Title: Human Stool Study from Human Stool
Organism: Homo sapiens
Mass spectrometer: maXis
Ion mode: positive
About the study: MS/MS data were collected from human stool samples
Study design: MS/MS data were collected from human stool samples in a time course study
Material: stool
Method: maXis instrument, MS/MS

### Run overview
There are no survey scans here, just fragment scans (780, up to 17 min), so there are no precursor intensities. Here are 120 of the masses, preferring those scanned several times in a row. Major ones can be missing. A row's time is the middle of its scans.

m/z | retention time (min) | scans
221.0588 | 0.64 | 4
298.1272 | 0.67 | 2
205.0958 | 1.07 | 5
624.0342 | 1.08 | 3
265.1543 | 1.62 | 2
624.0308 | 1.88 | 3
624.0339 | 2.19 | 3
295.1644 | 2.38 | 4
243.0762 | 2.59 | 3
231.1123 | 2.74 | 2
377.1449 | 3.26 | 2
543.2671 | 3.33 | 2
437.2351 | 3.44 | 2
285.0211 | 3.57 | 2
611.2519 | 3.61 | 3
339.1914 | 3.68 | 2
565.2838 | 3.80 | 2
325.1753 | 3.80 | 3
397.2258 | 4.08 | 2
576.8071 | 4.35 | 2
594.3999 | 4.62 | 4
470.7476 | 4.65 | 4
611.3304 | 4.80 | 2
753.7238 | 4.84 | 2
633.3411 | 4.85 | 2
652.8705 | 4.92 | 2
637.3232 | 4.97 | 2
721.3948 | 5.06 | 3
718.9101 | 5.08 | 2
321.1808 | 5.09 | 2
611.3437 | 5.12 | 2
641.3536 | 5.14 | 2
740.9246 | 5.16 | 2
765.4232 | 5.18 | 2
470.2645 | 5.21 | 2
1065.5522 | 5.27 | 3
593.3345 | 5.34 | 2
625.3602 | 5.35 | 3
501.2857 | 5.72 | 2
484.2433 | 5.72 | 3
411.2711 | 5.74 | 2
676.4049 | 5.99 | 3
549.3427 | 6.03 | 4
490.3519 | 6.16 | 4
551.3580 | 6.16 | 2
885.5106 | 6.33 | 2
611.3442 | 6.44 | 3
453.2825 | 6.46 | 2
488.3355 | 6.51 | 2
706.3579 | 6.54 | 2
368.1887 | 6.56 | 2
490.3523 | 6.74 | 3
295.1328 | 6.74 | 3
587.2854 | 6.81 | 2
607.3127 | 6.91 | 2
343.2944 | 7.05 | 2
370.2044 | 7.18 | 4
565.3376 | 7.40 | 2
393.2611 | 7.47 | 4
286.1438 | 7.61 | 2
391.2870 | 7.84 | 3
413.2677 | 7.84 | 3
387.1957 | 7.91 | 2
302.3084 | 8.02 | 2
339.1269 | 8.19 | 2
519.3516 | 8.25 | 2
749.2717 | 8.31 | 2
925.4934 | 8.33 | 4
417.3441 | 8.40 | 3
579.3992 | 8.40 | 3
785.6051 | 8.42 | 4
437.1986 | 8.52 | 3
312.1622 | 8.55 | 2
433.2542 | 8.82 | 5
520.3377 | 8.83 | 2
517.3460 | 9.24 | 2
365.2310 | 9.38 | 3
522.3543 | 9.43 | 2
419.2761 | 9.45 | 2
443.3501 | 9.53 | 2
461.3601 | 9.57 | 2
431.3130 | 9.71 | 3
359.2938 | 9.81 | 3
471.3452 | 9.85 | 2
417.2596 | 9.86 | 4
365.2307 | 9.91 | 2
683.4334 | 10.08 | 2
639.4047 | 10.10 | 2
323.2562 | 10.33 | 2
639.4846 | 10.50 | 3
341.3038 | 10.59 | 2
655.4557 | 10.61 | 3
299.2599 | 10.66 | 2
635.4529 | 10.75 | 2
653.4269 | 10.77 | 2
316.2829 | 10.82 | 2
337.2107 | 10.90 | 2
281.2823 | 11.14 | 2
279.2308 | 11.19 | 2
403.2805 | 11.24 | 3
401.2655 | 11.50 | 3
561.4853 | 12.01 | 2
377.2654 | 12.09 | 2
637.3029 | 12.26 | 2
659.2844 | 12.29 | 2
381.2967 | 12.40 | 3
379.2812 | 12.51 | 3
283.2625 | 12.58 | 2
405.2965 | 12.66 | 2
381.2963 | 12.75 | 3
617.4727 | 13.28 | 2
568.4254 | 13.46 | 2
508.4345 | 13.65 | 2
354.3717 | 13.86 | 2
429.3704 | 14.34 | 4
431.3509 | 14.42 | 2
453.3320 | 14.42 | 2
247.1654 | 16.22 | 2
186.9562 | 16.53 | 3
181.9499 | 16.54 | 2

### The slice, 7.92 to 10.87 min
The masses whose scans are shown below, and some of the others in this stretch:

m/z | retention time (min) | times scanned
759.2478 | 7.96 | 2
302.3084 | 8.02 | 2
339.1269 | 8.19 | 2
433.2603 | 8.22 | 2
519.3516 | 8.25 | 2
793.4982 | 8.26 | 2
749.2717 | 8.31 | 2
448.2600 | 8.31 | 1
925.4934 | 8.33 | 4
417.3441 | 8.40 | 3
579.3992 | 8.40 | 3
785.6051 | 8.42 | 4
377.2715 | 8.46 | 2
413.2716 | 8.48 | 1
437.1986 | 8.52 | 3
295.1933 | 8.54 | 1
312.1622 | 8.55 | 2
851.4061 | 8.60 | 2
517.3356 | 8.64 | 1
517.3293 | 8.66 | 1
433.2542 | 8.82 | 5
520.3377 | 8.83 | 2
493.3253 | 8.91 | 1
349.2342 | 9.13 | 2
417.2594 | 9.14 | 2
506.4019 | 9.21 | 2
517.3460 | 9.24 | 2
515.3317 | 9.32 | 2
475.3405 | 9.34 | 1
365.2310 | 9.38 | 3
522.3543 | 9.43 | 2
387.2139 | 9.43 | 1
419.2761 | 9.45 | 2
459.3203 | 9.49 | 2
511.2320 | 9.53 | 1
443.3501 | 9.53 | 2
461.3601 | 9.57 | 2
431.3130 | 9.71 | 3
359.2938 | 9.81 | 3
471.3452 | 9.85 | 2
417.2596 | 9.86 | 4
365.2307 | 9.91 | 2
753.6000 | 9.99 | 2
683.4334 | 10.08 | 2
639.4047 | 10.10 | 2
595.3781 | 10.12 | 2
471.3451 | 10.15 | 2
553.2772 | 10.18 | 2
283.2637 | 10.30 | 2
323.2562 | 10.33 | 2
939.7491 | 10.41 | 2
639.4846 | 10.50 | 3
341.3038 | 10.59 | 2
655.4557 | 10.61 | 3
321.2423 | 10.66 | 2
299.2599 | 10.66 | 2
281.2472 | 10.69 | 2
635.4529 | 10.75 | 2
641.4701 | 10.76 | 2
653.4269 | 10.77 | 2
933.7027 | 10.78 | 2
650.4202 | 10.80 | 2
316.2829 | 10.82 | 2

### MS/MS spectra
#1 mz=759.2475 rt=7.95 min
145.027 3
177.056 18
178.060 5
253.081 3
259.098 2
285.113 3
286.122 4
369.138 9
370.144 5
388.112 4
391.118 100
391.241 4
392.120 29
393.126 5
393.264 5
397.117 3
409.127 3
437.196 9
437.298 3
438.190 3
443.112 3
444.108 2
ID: The ion is C42H40NaO12+. A better scan would help confirm this.
Assigned peaks:
177.056 = C10H9O3+

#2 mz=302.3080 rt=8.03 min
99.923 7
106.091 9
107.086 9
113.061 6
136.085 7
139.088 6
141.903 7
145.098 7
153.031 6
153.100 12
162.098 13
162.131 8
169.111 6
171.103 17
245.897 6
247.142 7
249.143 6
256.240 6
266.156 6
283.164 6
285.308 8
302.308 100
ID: Best ion formula, uncertain: C18H40NO2+. A better scan would help confirm this.

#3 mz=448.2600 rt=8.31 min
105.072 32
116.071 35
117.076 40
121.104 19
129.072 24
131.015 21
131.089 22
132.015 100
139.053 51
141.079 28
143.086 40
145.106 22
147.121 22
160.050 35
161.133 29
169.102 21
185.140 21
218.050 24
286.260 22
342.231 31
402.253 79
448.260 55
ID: Mass differences fit CH2O2 to 402.253. By mass alone: 116.071 C5H10NO2+.

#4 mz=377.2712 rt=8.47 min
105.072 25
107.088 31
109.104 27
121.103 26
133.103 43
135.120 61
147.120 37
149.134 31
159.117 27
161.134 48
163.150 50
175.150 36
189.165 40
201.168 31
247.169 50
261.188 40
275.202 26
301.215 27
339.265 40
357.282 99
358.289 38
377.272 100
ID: Best ion formula, uncertain: C23H37O4+. A better scan would help confirm this.

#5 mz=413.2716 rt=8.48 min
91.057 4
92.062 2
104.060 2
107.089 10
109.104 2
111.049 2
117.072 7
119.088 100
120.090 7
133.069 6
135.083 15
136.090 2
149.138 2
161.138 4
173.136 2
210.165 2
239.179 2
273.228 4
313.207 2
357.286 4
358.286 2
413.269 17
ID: Best ion formula, uncertain: C26H37O4+. The call may need more than this one scan. Some main peaks are unassigned, so the spectrum may be mixed.

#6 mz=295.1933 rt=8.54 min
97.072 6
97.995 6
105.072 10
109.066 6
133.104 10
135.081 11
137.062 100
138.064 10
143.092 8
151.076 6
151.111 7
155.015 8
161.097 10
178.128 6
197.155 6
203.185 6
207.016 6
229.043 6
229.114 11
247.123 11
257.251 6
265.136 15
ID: The ion is C17H27O4+. A better scan would help confirm this. Some main peaks are unassigned, so the spectrum may be mixed.

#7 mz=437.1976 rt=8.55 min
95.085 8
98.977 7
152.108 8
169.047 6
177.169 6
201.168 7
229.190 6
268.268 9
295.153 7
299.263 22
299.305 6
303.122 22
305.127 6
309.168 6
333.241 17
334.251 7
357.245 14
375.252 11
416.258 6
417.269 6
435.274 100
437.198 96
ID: Best ion formula, uncertain: C24H30NaO6+. A better scan would help confirm this.

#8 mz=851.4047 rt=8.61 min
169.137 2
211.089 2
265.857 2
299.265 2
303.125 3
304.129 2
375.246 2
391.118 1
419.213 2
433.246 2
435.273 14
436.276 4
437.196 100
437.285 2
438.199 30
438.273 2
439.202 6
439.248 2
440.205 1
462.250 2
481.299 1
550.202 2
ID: Best ion formula, uncertain: C48H60NaO12+. A better scan would help confirm this.

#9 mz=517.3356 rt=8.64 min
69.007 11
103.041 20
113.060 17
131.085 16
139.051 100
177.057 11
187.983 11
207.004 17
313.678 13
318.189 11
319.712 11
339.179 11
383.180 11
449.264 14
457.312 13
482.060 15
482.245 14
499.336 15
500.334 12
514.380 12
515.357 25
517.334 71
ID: Mass differences fit C2H4O2 to 457.312. By mass alone: 69.007 C2HN2O+.

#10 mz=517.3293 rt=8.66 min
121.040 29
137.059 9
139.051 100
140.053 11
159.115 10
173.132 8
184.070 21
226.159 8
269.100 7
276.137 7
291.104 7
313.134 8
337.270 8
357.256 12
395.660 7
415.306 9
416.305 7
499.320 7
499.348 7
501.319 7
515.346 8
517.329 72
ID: Tentative formulas, best first: C26H49N2O6S+ 0.46.

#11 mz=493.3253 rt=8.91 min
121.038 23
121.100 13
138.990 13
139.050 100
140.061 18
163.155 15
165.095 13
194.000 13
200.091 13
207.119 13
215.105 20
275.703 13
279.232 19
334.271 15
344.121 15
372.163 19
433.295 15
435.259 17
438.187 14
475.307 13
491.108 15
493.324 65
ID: By mass alone: 163.155 C6H19N4O+.

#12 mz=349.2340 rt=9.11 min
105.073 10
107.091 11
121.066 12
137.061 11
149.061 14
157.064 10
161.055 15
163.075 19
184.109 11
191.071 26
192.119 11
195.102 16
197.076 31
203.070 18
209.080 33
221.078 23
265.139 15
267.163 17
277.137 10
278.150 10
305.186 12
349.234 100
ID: Best ion formula, uncertain: C21H33O4+. A better scan would help confirm this.

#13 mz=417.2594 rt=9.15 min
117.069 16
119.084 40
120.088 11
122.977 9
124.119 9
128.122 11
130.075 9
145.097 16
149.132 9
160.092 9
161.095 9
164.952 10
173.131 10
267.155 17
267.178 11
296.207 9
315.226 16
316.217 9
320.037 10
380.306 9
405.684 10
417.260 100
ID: Best ion formula, uncertain: C23H38NaO5+. A better scan would help confirm this.

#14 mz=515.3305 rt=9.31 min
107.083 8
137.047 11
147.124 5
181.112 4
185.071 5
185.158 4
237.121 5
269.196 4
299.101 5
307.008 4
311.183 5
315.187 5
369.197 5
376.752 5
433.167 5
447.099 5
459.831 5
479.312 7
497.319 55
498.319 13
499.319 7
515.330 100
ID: Best ion formula, uncertain: C29H48NaO6+. A better scan would help confirm this.
Assigned peaks:
497.319 = C29H46NaO5+
515.330 = precursor

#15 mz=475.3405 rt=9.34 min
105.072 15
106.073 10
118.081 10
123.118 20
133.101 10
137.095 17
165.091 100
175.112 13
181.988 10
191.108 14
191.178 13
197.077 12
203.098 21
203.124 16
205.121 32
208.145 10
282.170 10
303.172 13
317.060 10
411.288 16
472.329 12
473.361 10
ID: Best ion formula, uncertain: C29H47O5+.
Assigned peaks:
123.118 = C9H15+
133.101 = C10H13+
137.095 = C9H13O+
165.091 = C10H13O2+
175.112 = C12H15O+
191.108 = C12H15O2+
191.178 = C14H23+
205.121 = C13H17O2+
411.288 = C27H39O3+

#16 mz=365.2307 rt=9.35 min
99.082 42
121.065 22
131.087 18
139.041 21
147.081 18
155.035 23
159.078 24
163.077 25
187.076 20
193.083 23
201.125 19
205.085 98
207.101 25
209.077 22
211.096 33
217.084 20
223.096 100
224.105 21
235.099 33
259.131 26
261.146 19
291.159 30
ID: Best ion formula, uncertain: C21H33O5+.
Assigned peaks:
99.082 = C6H11O+
121.065 = C8H9O+
131.087 = C10H11+
139.041 = C7H7O3+
147.081 = C10H11O+
155.035 = C7H7O4+
163.077 = C10H11O2+
187.076 = C12H11O2+
205.085 = C12H13O3+
207.101 = C12H15O3+
211.096 = C11H15O4+
223.096 = C12H15O4+
235.099 = C13H15O4+
261.146 = C16H21O3+
291.159 = C17H23O4+
Ranked candidates for C21H32O5 [M+H]+:
CCC(C)C(=O)c1c(O)cc(O)c(CCC(C)(O)CCC=C(C)C)c1O: 10%
other: 90%

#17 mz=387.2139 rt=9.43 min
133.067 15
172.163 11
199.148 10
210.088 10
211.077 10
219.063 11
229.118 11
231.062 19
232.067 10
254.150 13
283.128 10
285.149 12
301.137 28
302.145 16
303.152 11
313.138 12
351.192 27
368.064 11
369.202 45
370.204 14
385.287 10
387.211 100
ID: Tentative formulas, best first: C18H31N2O7+ 0.19. Mass differences fit H2O to 369.202, 2 H2O to 351.192.

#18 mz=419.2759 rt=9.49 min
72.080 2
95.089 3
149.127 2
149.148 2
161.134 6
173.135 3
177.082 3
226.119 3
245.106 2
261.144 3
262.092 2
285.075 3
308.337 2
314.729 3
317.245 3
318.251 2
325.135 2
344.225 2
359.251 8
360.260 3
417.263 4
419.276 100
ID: Best ion formula, uncertain: C25H39O5+. A better scan would help confirm this.

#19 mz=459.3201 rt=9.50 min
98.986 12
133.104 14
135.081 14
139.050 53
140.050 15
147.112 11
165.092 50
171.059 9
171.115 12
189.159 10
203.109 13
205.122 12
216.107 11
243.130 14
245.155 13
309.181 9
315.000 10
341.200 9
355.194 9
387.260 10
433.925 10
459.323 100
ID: Best ion formula, uncertain: C30H44NaO2+. Another ion of the same compound would help confirm this.

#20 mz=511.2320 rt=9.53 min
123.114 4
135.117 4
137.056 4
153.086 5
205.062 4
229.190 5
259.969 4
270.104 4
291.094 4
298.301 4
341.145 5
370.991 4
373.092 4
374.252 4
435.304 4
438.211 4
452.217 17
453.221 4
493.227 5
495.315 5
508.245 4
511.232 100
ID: Best ion formula, uncertain: C27H36NaO8+. A better scan would help confirm this.

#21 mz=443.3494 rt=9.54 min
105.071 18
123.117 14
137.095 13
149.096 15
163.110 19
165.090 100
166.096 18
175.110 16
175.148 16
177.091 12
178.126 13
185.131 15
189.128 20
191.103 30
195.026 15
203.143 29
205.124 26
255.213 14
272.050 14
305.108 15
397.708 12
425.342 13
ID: Best ion formula, uncertain: C29H47O3+.
Assigned peaks:
105.071 = C8H9+
123.117 = C9H15+
137.095 = C9H13O+
149.096 = C10H13O+
165.090 = C10H13O2+
175.110 = C12H15O+
175.148 = C13H19+
177.091 = C11H13O2+
185.131 = C14H17+
189.128 = C13H17O+
203.143 = C14H19O+
205.124 = C13H17O2+
255.213 = C19H27+
425.342 = C29H45O2+

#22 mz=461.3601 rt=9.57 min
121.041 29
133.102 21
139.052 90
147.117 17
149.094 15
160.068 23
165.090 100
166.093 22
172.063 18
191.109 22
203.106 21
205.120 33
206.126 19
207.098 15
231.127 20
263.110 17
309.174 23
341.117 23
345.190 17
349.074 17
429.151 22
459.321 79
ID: Best ion formula, uncertain: C29H49O4+. A better scan would help confirm this. Some main peaks are unassigned, so the spectrum may be mixed.

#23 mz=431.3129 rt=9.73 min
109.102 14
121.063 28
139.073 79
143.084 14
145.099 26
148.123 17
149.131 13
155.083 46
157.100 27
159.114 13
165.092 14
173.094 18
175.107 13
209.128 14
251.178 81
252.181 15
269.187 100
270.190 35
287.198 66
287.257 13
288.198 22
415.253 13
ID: The ion is C27H43O4+. Some main peaks are unassigned, so the spectrum may be mixed.

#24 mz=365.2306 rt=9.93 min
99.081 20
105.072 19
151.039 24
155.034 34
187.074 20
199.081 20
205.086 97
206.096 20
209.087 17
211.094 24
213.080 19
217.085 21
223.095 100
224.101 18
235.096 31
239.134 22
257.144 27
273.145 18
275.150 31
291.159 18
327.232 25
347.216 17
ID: The ion is C21H33O5+.
Assigned peaks:
99.081 = C6H11O+
151.039 = C8H7O3+
155.034 = C7H7O4+
187.074 = C12H11O2+
205.086 = C12H13O3+
223.095 = C12H15O4+
235.096 = C13H15O4+
291.159 = C17H23O4+
Ranked candidates for C21H32O5 [M+H]+:
CCC(C)C(=O)c1c(O)cc(O)c(CCC(C)(O)CCC=C(C)C)c1O: 15%
other: 85%

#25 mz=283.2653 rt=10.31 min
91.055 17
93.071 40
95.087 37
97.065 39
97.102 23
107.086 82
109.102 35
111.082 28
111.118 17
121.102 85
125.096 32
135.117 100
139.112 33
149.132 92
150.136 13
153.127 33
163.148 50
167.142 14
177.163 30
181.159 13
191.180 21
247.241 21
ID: The ion is C18H35O2+. Another ion of the same compound would help confirm this.
Assigned peaks:
91.055 = C7H7+
93.071 = C7H9+
95.087 = C7H11+
97.065 = C6H9O+
97.102 = C7H13+
107.086 = C8H11+
109.102 = C8H13+
111.082 = C7H11O+
111.118 = C8H15+
121.102 = C9H13+
125.096 = C8H13O+
135.117 = C10H15+
139.112 = C9H15O+
149.132 = C11H17+
153.127 = C10H17O+
167.142 = C11H19O+
181.159 = C12H21O+
247.241 = C18H31+

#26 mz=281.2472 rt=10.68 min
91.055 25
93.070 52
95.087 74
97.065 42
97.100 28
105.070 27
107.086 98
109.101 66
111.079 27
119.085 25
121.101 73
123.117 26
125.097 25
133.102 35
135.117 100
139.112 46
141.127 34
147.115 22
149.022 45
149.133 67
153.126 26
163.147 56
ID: Best ion formula, uncertain: C18H33O2+.
Assigned peaks:
91.055 = C7H7+
93.070 = C7H9+
95.087 = C7H11+
97.065 = C6H9O+
97.100 = C7H13+
105.070 = C8H9+
107.086 = C8H11+
109.101 = C8H13+
111.079 = C7H11O+
119.085 = C9H11+
121.101 = C9H13+
123.117 = C9H15+
125.097 = C8H13O+
133.102 = C10H13+
135.117 = C10H15+
139.112 = C9H15O+
141.127 = C9H17O+
147.115 = C11H15+
149.133 = C11H17+
153.126 = C10H17O+
163.147 = C12H19+

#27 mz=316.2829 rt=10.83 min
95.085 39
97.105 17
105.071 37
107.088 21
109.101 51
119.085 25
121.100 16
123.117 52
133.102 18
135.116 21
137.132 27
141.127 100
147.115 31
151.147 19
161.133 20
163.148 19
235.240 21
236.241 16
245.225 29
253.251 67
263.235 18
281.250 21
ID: Likely formula C18H34O3 ([M+NH4]+, ion C18H38NO3+). Likely class: Fatty Acyls.
Assigned peaks:
95.085 = C7H11+
105.071 = C8H9+
109.101 = C8H13+
119.085 = C9H11+
121.100 = C9H13+
123.117 = C9H15+
133.102 = C10H13+
135.116 = C10H15+
137.132 = C10H17+
141.127 = C9H17O+
147.115 = C11H15+
151.147 = C11H19+
161.133 = C12H17+
163.148 = C12H19+
235.240 = C17H31+
245.225 = C18H29+
253.251 = C17H33O+
263.235 = C18H31O+
281.250 = C18H33O2+
Ranked candidates for C18H34O3 [M+NH4]+:
10-Oxooctadecanoic acid, CCCCCCCCC(=O)CCCCCCCCC(=O)O: 48%
9-Oxooctadecanoic acid, CCCCCCCCCC(=O)CCCCCCCC(=O)O: 3%
other: 49%

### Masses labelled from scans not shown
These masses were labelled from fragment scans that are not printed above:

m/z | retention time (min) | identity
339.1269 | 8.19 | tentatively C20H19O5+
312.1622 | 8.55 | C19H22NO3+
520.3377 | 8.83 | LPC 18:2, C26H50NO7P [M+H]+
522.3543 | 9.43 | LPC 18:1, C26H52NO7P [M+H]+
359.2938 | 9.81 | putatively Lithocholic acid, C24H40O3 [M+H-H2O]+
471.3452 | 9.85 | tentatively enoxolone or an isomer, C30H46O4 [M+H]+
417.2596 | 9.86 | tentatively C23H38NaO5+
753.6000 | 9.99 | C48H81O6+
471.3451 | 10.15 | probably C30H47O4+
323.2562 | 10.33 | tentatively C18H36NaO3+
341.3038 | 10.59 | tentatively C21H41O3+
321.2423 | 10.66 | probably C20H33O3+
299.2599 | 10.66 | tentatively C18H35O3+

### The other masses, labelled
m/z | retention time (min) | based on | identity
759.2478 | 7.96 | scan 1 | probably C42H40NaO12+
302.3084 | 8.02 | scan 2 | tentatively C18H40NO2+
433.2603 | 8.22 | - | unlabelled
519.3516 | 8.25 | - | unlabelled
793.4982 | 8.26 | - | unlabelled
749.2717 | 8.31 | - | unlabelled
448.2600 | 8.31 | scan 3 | unlabelled
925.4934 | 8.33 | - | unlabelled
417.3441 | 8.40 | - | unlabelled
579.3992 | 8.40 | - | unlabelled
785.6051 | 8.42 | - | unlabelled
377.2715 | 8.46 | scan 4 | tentatively C23H37O4+
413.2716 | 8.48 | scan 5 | tentatively C26H37O4+ (the spectrum may be mixed)
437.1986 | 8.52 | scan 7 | tentatively C24H30NaO6+
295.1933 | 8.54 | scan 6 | probably C17H27O4+ (the spectrum may be mixed)
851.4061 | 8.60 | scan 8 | tentatively C48H60NaO12+
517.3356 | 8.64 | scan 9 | unlabelled
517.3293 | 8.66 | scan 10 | unlabelled
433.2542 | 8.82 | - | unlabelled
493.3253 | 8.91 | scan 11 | unlabelled
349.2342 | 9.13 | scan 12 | tentatively C21H33O4+
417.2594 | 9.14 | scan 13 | tentatively C23H38NaO5+
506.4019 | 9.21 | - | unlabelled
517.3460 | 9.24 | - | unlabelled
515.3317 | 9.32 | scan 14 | tentatively C29H48NaO6+
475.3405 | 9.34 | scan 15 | tentatively C29H47O5+
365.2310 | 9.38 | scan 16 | tentatively C21H33O5+
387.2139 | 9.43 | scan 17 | unlabelled
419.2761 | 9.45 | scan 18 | tentatively C25H39O5+
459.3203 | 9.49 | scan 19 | tentatively C30H44NaO2+
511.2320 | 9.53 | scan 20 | tentatively C27H36NaO8+
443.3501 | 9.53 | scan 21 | tentatively C29H47O3+
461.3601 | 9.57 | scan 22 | tentatively C29H49O4+ (the spectrum may be mixed)
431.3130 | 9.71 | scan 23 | probably C27H43O4+ (the spectrum may be mixed)
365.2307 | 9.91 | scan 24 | C21H33O5+
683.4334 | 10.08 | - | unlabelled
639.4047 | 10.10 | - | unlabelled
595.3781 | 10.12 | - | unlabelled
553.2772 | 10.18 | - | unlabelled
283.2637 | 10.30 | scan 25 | probably C18H35O2+
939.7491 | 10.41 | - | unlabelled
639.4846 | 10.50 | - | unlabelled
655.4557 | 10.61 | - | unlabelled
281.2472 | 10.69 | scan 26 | tentatively C18H33O2+
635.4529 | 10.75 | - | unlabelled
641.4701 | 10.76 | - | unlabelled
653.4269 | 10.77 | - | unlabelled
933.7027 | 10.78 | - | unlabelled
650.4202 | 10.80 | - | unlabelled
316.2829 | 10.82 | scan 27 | probably C18H34O3 [M+NH4]+